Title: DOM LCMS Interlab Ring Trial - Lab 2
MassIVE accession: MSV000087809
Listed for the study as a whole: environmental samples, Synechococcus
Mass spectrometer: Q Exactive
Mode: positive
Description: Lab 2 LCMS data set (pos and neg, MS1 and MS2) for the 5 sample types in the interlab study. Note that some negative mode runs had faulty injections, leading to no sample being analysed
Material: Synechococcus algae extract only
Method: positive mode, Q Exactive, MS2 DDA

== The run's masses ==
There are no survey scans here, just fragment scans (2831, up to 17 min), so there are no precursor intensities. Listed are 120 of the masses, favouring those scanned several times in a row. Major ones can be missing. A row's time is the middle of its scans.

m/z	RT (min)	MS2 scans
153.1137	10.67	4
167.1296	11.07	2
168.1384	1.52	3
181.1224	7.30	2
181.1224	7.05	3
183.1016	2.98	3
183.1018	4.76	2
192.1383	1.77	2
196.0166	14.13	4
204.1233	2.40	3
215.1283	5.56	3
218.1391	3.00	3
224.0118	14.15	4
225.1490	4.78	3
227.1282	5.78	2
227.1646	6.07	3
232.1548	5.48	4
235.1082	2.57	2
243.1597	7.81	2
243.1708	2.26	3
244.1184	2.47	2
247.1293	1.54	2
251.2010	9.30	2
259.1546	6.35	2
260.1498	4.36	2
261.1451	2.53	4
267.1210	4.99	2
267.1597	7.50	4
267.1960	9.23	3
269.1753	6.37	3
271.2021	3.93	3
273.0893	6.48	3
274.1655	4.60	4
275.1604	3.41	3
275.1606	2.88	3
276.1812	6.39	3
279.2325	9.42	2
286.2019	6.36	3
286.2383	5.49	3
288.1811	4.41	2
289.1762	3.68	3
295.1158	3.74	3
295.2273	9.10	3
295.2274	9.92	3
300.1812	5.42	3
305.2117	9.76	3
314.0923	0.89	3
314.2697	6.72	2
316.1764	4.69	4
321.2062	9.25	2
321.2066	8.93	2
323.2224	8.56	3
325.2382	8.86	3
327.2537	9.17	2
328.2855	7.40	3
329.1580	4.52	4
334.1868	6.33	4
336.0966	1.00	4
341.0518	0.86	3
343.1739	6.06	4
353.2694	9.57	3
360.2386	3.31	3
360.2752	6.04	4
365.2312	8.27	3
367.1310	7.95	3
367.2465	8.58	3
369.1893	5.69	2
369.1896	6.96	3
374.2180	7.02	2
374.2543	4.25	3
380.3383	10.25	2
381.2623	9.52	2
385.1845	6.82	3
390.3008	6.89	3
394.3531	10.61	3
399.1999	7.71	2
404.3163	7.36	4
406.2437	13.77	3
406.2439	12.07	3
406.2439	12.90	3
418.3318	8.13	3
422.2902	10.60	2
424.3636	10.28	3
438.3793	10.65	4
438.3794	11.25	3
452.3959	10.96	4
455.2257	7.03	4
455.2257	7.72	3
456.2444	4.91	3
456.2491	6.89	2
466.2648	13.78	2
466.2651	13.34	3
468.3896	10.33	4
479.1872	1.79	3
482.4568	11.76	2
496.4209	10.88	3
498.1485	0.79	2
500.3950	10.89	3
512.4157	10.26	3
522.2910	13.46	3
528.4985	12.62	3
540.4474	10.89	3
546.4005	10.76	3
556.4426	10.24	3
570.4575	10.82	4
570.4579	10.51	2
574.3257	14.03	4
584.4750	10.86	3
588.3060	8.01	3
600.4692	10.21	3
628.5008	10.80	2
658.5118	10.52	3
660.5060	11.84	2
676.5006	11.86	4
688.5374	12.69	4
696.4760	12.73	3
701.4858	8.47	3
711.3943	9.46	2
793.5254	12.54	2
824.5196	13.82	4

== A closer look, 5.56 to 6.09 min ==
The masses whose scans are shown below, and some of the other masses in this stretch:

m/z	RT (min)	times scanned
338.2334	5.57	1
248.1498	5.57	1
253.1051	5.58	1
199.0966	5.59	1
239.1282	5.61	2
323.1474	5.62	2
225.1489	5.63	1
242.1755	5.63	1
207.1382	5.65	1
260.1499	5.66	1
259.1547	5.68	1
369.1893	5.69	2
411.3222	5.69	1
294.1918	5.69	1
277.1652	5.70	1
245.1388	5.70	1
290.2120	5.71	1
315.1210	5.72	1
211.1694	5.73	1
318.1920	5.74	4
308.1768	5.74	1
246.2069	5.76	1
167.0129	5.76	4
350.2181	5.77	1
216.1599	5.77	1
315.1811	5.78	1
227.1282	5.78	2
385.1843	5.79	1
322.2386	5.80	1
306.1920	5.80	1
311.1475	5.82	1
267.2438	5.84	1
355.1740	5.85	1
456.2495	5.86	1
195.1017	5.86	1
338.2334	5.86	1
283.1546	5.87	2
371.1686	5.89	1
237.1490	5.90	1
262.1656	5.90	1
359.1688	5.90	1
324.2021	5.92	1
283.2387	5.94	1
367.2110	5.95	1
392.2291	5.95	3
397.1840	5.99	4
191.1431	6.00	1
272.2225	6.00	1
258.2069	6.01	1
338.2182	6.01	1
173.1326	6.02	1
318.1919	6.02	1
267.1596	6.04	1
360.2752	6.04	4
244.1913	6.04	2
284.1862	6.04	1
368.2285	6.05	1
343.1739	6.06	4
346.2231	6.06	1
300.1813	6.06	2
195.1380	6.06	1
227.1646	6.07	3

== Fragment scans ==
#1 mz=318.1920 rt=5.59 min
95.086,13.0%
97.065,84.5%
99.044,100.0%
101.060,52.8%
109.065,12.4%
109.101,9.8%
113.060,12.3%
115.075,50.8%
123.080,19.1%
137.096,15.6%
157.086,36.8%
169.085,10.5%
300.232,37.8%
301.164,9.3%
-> Ion C15H28NO6+, likely [M+NH4]+ of C15H24O6; structure open. (p = 0.88).
Assigned peaks:
  95.086 = C7H11+
  97.065 = C6H9O+
  99.044 = C5H7O2+
  101.060 = C5H9O2+
  109.065 = C7H9O+
  109.101 = C8H13+
  113.060 = C6H9O2+
  115.075 = C6H11O2+
  157.086 = C8H13O3+
  169.085 = C9H13O3+
  301.164 = C15H25O6+ (NH3 lost)

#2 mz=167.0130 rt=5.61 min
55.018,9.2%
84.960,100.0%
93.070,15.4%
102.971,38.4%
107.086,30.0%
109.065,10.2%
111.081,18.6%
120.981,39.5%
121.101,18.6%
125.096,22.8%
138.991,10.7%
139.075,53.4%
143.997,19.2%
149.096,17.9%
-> Likely inorganic or metal-containing ion. This scan alone may not settle the call. (p = 0.78)

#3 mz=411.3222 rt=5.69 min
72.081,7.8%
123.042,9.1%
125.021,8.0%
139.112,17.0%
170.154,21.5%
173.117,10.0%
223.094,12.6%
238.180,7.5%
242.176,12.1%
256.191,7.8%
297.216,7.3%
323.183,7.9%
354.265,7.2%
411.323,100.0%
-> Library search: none. No formula scored well. Small ions: 173.117 C9H17O3+, 170.154 C10H20NO+, 139.112 C9H15O+, 72.081 C4H10N+.

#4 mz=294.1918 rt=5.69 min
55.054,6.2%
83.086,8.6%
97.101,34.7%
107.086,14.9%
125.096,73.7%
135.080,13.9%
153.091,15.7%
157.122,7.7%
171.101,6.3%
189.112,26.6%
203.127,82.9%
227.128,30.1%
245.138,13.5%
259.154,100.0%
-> Ion C13H28NO6+, likely [M+NH4]+ of C13H24O6; structure open. (p = 1.00).
Candidates for C13H24O6 [M+NH4]+, with the chance of each:
  0.09 9-O-(2,3-dihydroxypropyl) 1-O-methyl nonanedioate, COC(=O)CCCCCCCC(=O)OCC(O)CO (in silico)
  0.03 COC(=O)CCCCCCCC(=O)OC(CO)CO (in silico)
  0.88 none of these
Assigned peaks:
  55.054 = C4H7+
  83.086 = C6H11+
  97.101 = C7H13+
  107.086 = C8H11+
  135.080 = C9H11O+
  153.091 = C9H13O2+
  157.122 = C9H17O2+
  189.112 = C9H17O4+
  203.127 = C10H19O4+ (C3H9NO2 lost)
  227.128 = C12H19O4+
  245.138 = C12H21O5+
  259.154 = C13H23O5+ (H2O + NH3 lost)

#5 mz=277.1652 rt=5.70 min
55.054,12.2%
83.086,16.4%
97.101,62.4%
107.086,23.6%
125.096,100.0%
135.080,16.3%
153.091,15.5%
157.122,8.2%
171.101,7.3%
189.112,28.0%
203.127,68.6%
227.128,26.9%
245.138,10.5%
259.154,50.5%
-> Elutes with scan 4, and together they fit one molecule, C13H24O6, as [M+NH4]+ there and [M+H]+ here. So this ion is probably C13H25O6+.
Candidates for C13H24O6 [M+H]+, with the chance of each:
  0.14 9-O-(2,3-dihydroxypropyl) 1-O-methyl nonanedioate, COC(=O)CCCCCCCC(=O)OCC(O)CO (in silico)
  0.86 none of these
Assigned peaks:
  55.054 = C4H7+
  83.086 = C6H11+
  97.101 = C7H13+
  107.086 = C8H11+
  135.080 = C9H11O+
  157.122 = C9H17O2+
  171.101 = C9H15O3+
  189.112 = C9H17O4+ (C4H8O2 lost)
  203.127 = C10H19O4+ (C3H6O2 lost)
  227.128 = C12H19O4+
  245.138 = C12H21O5+ (CH4O lost)
  259.154 = C13H23O5+ (H2O lost)

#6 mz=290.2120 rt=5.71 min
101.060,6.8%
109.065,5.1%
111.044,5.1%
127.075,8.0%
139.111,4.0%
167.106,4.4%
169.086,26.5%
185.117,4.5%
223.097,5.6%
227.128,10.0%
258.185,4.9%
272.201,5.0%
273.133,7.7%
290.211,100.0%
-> Ion formula probably C18H28NO2+.

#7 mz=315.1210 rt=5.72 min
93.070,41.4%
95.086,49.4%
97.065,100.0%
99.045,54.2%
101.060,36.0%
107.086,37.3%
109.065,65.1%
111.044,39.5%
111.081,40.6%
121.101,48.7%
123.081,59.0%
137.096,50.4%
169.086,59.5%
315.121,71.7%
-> Appears at about the same time as scan 4, and the two masses fit one molecule, C13H24O6, as [M+NH4]+ there and [M+K]+ here. The ion is then C13H24KO6+.
Assigned peaks:
  93.070 = C7H9+
  95.086 = C7H11+
  97.065 = C6H9O+
  99.045 = C5H7O2+
  101.060 = C5H9O2+
  107.086 = C8H11+
  109.065 = C7H9O+
  111.044 = C6H7O2+
  111.081 = C7H11O+
  169.086 = C9H13O3+
  315.121 = precursor

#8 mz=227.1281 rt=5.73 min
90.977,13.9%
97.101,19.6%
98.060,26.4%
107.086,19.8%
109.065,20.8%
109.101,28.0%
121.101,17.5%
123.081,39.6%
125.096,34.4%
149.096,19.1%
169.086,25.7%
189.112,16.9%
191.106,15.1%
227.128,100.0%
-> Ion formula C12H19O4+; adduct and structure open. (p = 0.99).
Assigned peaks:
  97.101 = C7H13+
  107.086 = C8H11+
  109.065 = C7H9O+
  109.101 = C8H13+
  149.096 = C10H13O+ (C2H6O3 lost)
  169.086 = C9H13O3+ (C3H6O lost)
  189.112 = C9H17O4+ (C3H2 lost)
  227.128 = precursor

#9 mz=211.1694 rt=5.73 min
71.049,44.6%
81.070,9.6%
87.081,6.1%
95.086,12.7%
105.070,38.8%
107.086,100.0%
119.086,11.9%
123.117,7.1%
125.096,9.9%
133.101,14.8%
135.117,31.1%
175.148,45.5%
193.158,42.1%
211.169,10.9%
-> Ion formula C13H23O2+; adduct and structure open. (p = 1.00).
Assigned peaks:
  71.049 = C4H7O+
  81.070 = C6H9+
  87.081 = C5H11O+
  95.086 = C7H11+
  105.070 = C8H9+
  107.086 = C8H11+
  123.117 = C9H15+ (C4H8O2 lost)
  133.101 = C10H13+
  135.117 = C10H15+ (C3H8O2 lost)
  175.148 = C13H19+ (2 H2O lost)
  193.158 = C13H21O+ (H2O lost)
  211.169 = precursor

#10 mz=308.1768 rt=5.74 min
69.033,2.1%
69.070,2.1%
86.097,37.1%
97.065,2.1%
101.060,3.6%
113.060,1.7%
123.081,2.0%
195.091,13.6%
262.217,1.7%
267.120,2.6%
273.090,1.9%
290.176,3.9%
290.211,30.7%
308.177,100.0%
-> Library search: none. No formula scored well. Small ions: 101.060 C5H9O2+, 97.065 C6H9O+, 86.097 C5H12N+, 69.070 C5H9+, 69.033 C4H5O+. Possible markers: 86.097 (leucine or isoleucine immonium).

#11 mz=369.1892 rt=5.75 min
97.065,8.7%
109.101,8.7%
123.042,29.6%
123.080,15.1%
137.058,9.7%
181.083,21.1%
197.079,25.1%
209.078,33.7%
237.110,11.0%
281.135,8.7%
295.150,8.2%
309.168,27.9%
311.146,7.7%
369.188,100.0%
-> Ion C17H30NaO7+, likely [M+Na]+ of C17H30O7; structure open. This scan alone may not settle the call. (p = 0.73).
Assigned peaks:
  97.065 = C6H9O+
  109.101 = C8H13+
  123.042 = C5H8NaO2+
  137.058 = C6H10NaO2+
  181.083 = C8H14NaO3+
  197.079 = C8H14NaO4+
  209.078 = C9H14NaO4+
  237.110 = C11H18NaO4+
  309.168 = C15H26NaO5+ (C2H4O2 lost)
  311.146 = C14H24NaO6+ (C3H6O lost)
  369.188 = precursor

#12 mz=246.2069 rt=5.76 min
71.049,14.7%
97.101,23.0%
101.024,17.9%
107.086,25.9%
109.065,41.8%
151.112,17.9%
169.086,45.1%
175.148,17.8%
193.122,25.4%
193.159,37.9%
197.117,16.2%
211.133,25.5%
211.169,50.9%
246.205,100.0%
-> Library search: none. No formula scored well. Losses from the precursor: H2O + NH3 to 211.169. Small ions: 97.101 C7H13+, 71.049 C4H7O+.

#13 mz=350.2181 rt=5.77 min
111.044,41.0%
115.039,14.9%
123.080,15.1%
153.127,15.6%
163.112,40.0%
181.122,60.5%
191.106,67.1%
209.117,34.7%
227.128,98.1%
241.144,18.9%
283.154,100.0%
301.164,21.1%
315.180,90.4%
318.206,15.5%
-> Ion C16H32NO7+, likely [M+NH4]+ of C16H28O7; structure open. (p = 0.98).
Assigned peaks:
  111.044 = C6H7O2+
  115.039 = C5H7O3+
  153.127 = C10H17O+
  163.112 = C11H15O+
  181.122 = C11H17O2+
  191.106 = C12H15O2+
  241.144 = C13H21O4+
  283.154 = C15H23O5+
  301.164 = C15H25O6+
  315.180 = C16H27O6+ (H2O + NH3 lost)

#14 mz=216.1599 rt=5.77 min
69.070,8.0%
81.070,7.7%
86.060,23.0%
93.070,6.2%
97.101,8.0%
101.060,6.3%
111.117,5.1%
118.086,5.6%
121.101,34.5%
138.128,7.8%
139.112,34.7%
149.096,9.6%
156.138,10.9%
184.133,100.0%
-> Ion C11H22NO3+, likely [M+H]+ of C11H21NO3; structure open. (p = 0.98).
Assigned peaks:
  69.070 = C5H9+
  81.070 = C6H9+
  86.060 = C4H8NO+
  93.070 = C7H9+
  97.101 = C7H13+
  101.060 = C5H9O2+
  111.117 = C8H15+
  118.086 = C5H12NO2+ (C6H10O lost)
  138.128 = C9H16N+ (C2H6O3 lost)
  139.112 = C9H15O+ (C2H7NO2 lost)
  149.096 = C10H13O+
  156.138 = C9H18NO+ (C2H4O2 lost)
  184.133 = C10H18NO2+ (CH4O lost)

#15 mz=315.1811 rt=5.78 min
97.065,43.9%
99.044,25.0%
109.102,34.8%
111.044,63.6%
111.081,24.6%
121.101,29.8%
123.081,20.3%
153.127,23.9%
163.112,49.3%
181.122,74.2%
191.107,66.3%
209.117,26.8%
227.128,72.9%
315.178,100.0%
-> Comes out with scan 13, and the two masses fit one molecule, C16H28O7, as [M+NH4]+ there and [M+H-H2O]+ here. From this scan alone: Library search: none. Formula candidates: C16H27O6+, score 0.84. If C16H27O6+: assigned ions: 227.128 C12H19O4+, 209.117 C12H17O3+, 181.122 C11H17O2+, 163.112 C11H15O+, 153.127 C10H17O+, 111.081 C7H11O+, 111.044 C6H7O2+, 109.102 C8H13+, 99.044 C5H7O2+, 97.065 C6H9O+. Losses from the precursor: C6H10O5 to 153.127.

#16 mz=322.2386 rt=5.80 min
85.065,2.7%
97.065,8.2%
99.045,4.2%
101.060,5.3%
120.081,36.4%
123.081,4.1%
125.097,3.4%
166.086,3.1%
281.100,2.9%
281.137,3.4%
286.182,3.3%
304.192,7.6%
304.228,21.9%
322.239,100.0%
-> Ion C19H32NO3+, likely [M+H]+ of C19H31NO3; structure open. (p = 0.83).
Assigned peaks:
  85.065 = C5H9O+
  97.065 = C6H9O+
  99.045 = C5H7O2+
  101.060 = C5H9O2+
  120.081 = C8H10N+
  166.086 = C9H12NO2+
  304.228 = C19H30NO2+ (H2O lost)
  322.239 = precursor

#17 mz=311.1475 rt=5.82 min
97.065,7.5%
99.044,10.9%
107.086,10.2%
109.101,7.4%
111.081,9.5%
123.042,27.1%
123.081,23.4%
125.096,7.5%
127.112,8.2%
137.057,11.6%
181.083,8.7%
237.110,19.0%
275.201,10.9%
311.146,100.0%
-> Ion C14H24NaO6+, likely [M+Na]+ of C14H24O6; structure open. This ion alone may not settle the call. (p = 0.90).
Assigned peaks:
  97.065 = C6H9O+
  99.044 = C5H7O2+
  107.086 = C8H11+
  109.101 = C8H13+
  111.081 = C7H11O+
  123.042 = C5H8NaO2+
  127.112 = C8H15O+
  137.057 = C6H10NaO2+
  181.083 = C8H14NaO3+
  237.110 = C11H18NaO4+ (C3H6O2 lost)
  311.146 = precursor

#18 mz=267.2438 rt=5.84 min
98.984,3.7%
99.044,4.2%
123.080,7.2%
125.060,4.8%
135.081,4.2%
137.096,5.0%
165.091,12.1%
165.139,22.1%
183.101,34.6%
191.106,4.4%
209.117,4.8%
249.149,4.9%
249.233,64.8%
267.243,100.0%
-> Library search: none. No formula scored well. Losses from the precursor: H2O to 249.233. Small ions: 165.139 C10H17N2+.

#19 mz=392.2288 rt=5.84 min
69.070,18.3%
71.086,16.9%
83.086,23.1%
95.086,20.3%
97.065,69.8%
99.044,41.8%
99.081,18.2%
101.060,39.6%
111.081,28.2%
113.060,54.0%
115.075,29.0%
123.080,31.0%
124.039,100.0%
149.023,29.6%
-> Ion formula probably C18H34NO8+. (p = 0.64).
Assigned peaks:
  69.070 = C5H9+
  71.086 = C5H11+
  83.086 = C6H11+
  95.086 = C7H11+
  97.065 = C6H9O+
  99.044 = C5H7O2+
  99.081 = C6H11O+
  101.060 = C5H9O2+
  111.081 = C7H11O+
  113.060 = C6H9O2+
  115.075 = C6H11O2+
  149.023 = C8H5O3+

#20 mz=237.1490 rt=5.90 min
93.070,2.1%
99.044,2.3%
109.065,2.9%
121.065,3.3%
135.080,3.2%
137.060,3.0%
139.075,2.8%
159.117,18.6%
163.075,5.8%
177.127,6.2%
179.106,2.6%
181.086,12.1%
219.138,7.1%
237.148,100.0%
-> Ion formula C14H21O3+; adduct and structure open. (p = 1.00).
Assigned peaks:
  93.070 = C7H9+
  99.044 = C5H7O2+
  109.065 = C7H9O+
  121.065 = C8H9O+
  135.080 = C9H11O+
  137.060 = C8H9O2+
  139.075 = C8H11O2+ (C6H10O lost)
  159.117 = C12H15+ (C2H6O3 lost)
  163.075 = C10H11O2+ (C4H10O lost)
  177.127 = C12H17O+ (C2H4O2 lost)
  179.106 = C11H15O2+ (C3H6O lost)
  181.086 = C10H13O3+ (C4H8 lost)
  219.138 = C14H19O2+ (H2O lost)
  237.148 = precursor

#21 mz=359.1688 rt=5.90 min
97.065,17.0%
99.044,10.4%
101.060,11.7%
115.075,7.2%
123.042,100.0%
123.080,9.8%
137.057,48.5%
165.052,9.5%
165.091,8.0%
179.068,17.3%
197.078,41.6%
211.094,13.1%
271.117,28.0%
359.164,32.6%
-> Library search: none. Formula candidates: C15H28NaO8+, score 0.08. Small ions: 101.060 C5H9O2+, 99.044 C5H7O2+, 97.065 C6H9O+.

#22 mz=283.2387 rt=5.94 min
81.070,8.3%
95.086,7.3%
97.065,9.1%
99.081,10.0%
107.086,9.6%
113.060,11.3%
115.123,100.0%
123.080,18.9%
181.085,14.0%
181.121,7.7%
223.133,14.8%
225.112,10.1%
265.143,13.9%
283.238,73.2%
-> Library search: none. Formula candidates: C16H31N2O2+, score 0.76. If C16H31N2O2+: peaks explained: 115.123 C6H15N2+, 113.060 C6H9O2+, 107.086 C8H11+, 99.081 C6H11O+, 97.065 C6H9O+, 95.086 C7H11+, 81.070 C6H9+.

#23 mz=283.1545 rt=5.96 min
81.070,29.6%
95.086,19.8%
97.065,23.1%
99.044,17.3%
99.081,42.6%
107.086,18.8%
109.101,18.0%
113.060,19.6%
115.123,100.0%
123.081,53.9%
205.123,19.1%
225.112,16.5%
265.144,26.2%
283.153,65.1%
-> Ion C15H23O5+, likely [M+H]+ of C15H22O5; structure open. (p = 0.84).
Candidates for C15H22O5 [M+H]+, with the chance of each:
  0.45 artemisinin, CC1CCC2C(C)C(=O)OC3OC4(C)CCC1C32OO4
  0.16 CC1CCC2CC(=O)OC3(C)OC4(C)CCC1C23OO4
  0.11 CC1CCC23OOC(C)(O2)C2OC3(C1)C(C)C(=O)C2C
  0.05 CC1COC2OC3(C)CCC4C(C)C(=O)CC1C24OO3
  0.04 CC1CCC2C(C)C(=O)OC3OC(C)C4CC1C32OO4
  0.19 none of these
Assigned peaks:
  81.070 = C6H9+
  95.086 = C7H11+
  97.065 = C6H9O+
  99.044 = C5H7O2+
  99.081 = C6H11O+
  107.086 = C8H11+
  109.101 = C8H13+
  113.060 = C6H9O2+
  205.123 = C13H17O2+ (C2H6O3 lost)
  225.112 = C12H17O4+ (C3H6O lost)
  265.144 = C15H21O4+ (H2O lost)
  283.153 = precursor

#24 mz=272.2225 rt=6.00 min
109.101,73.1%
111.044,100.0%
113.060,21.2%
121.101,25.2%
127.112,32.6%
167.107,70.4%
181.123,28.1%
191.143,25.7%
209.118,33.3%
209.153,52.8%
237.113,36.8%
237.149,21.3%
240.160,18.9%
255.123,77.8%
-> Ion C15H30NO3+, likely [M+H]+ of C15H29NO3; structure open. (p = 0.86).
Candidates for C15H29NO3 [M+H]+, with the chance of each:
  0.43 2-(dodecanoylamino)propanoic acid, CCCCCCCCCCCC(=O)NC(C)C(=O)O
  0.57 none of these
Assigned peaks:
  109.101 = C8H13+
  111.044 = C6H7O2+
  113.060 = C6H9O2+
  127.112 = C8H15O+
  191.143 = C13H19O+
  209.153 = C13H21O2+

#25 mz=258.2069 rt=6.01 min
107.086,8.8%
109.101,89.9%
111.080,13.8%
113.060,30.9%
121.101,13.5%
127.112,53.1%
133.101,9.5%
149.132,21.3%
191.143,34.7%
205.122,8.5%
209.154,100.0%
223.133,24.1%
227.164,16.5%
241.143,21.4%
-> Ion C14H28NO3+, likely [M+NH4]+ of C14H24O3; structure open. (p = 0.97).
Assigned peaks:
  107.086 = C8H11+
  109.101 = C8H13+
  111.080 = C7H11O+
  113.060 = C6H9O2+
  127.112 = C8H15O+
  133.101 = C10H13+
  149.132 = C11H17+
  191.143 = C13H19O+
  209.154 = C13H21O2+
  227.164 = C13H23O3+ (CH5N lost)

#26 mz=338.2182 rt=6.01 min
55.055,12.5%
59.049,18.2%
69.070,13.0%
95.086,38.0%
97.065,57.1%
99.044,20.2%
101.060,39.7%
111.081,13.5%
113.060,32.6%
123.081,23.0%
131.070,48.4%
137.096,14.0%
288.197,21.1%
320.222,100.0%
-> Ion C15H32NO7+, likely [M+NH4]+ of C15H28O7; structure open. (p = 0.91).
Assigned peaks:
  55.055 = C4H7+
  59.049 = C3H7O+
  69.070 = C5H9+
  95.086 = C7H11+
  97.065 = C6H9O+
  99.044 = C5H7O2+
  101.060 = C5H9O2+
  111.081 = C7H11O+
  113.060 = C6H9O2+
  131.070 = C6H11O3+

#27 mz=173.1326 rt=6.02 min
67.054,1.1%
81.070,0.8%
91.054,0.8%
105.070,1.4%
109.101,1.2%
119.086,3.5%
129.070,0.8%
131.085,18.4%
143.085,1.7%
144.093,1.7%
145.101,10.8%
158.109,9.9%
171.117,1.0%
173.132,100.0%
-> Ion formula C13H17+; adduct and structure open. (p = 1.00).
Assigned peaks:
  67.054 = C5H7+
  81.070 = C6H9+ (C7H8 lost)
  91.054 = C7H7+ (C6H10 lost)
  105.070 = C8H9+ (C5H8 lost)
  109.101 = C8H13+ (C5H4 lost)
  119.086 = C9H11+ (C4H6 lost)
  129.070 = C10H9+ (C3H8 lost)
  131.085 = C10H11+ (C3H6 lost)
  143.085 = C11H11+ (C2H6 lost)
  145.101 = C11H13+ (C2H4 lost)
  158.109 = C12H14+•
  173.132 = precursor

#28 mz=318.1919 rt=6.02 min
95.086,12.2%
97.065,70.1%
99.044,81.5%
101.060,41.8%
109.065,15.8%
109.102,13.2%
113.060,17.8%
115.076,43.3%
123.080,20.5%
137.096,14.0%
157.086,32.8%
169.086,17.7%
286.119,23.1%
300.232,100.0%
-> Ion C15H28NO6+, likely [M+NH4]+ of C15H24O6; structure open. (p = 0.85).
Assigned peaks:
  95.086 = C7H11+
  97.065 = C6H9O+
  99.044 = C5H7O2+
  101.060 = C5H9O2+
  109.065 = C7H9O+
  109.102 = C8H13+
  113.060 = C6H9O2+
  115.076 = C6H11O2+
  157.086 = C8H13O3+
  169.086 = C9H13O3+

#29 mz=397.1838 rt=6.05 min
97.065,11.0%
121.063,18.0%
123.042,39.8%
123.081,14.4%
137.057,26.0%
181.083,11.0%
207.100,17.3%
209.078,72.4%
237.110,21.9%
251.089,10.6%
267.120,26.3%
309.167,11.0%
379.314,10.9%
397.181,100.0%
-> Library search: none. Formula candidates: C18H30NaO8+, score 0.17. Small ions: 97.065 C6H9O+.

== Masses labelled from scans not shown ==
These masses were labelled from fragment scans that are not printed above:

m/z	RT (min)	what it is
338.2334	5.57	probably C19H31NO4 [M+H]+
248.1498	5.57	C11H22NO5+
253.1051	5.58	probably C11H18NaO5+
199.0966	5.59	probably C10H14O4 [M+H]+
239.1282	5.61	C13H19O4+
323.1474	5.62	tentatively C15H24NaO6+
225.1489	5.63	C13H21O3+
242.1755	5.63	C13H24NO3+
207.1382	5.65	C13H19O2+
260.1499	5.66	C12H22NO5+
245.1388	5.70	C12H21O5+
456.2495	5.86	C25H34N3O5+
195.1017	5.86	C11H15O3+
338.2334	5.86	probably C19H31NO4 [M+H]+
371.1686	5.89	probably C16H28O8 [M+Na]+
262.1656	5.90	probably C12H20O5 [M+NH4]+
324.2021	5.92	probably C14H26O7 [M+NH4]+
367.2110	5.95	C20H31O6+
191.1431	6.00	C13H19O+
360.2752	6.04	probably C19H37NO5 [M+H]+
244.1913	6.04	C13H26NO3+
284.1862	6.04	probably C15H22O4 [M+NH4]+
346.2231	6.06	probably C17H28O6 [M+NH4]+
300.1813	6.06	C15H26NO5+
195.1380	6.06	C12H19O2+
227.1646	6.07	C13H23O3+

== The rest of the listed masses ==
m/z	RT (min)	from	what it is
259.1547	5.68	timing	probably [M+H-H2O]+ of the molecule that gives 277.1652 (C13H24O6)
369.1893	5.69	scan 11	probably C17H30O7 [M+Na]+
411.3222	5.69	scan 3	unknown
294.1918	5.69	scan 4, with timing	probably [M+NH4]+ of the molecule that gives 277.1652 (C13H24O6)
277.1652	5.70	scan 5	probably C13H24O6 [M+H]+
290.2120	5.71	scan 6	tentatively C18H28NO2+
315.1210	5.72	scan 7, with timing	probably [M+K]+ of the molecule that gives 277.1652 (C13H24O6)
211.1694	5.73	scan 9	C13H23O2+
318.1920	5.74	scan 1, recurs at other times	probably C15H24O6 [M+NH4]+ (perhaps background, or a peak's tail)
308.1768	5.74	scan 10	unknown
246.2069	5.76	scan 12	unknown
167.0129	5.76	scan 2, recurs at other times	probably an inorganic or metal-containing ion (perhaps background, or a peak's tail)
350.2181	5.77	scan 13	probably C16H28O7 [M+NH4]+
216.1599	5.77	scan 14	probably C11H21NO3 [M+H]+
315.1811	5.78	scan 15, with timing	probably [M+H-H2O]+ of the molecule that gives 350.2181 (C16H28O7)
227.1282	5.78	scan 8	C12H19O4+
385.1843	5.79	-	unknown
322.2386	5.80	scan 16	probably C19H31NO3 [M+H]+
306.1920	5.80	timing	probably [M+NH4]+ of the molecule that gives 311.1475 (C14H24O6)
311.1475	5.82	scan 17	probably C14H24O6 [M+Na]+
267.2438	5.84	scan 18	unknown
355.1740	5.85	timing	probably [M+Na]+ of the molecule that gives 350.2181 (C16H28O7)
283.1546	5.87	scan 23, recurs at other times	probably C15H22O5 [M+H]+ (perhaps background, or a peak's tail)
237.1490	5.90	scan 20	C14H21O3+
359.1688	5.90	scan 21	unknown
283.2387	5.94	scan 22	unknown
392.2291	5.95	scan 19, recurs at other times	tentatively C18H34NO8+ (perhaps background, or a peak's tail)
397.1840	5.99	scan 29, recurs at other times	unknown (perhaps background, or a peak's tail)
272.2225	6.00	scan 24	probably C15H29NO3 [M+H]+
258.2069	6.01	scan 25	probably C14H24O3 [M+NH4]+
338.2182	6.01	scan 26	probably C15H28O7 [M+NH4]+
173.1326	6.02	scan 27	C13H17+
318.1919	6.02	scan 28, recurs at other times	probably C15H24O6 [M+NH4]+ (perhaps background, or a peak's tail)
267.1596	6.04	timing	probably [M+H]+ of the molecule that gives 284.1862 (C15H22O4)
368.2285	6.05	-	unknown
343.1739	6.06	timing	probably [M+Na]+ of the molecule that gives 338.2182 (C15H28O7)

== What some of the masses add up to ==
- At 5.70 min, 4 masses probably come from one molecule, C13H24O6: 277.1652 [M+H]+, 294.1918 [M+NH4]+, 315.1210 [M+K]+ and 259.1547 [M+H-H2O]+.
- At 5.77 min, 3 masses probably come from one molecule, C16H28O7: 350.2181 [M+NH4]+, 355.1740 [M+Na]+ and 315.1811 [M+H-H2O]+.
- At 5.82 min, 2 masses probably come from one molecule, C14H24O6: 311.1475 [M+Na]+ and 306.1920 [M+NH4]+.
- At 6.01 min, 2 masses probably come from one molecule, C15H28O7: 338.2182 [M+NH4]+ and 343.1739 [M+Na]+.
- At 6.04 min, 2 masses probably come from one molecule, C15H22O4: 284.1862 [M+NH4]+ and 267.1596 [M+H]+.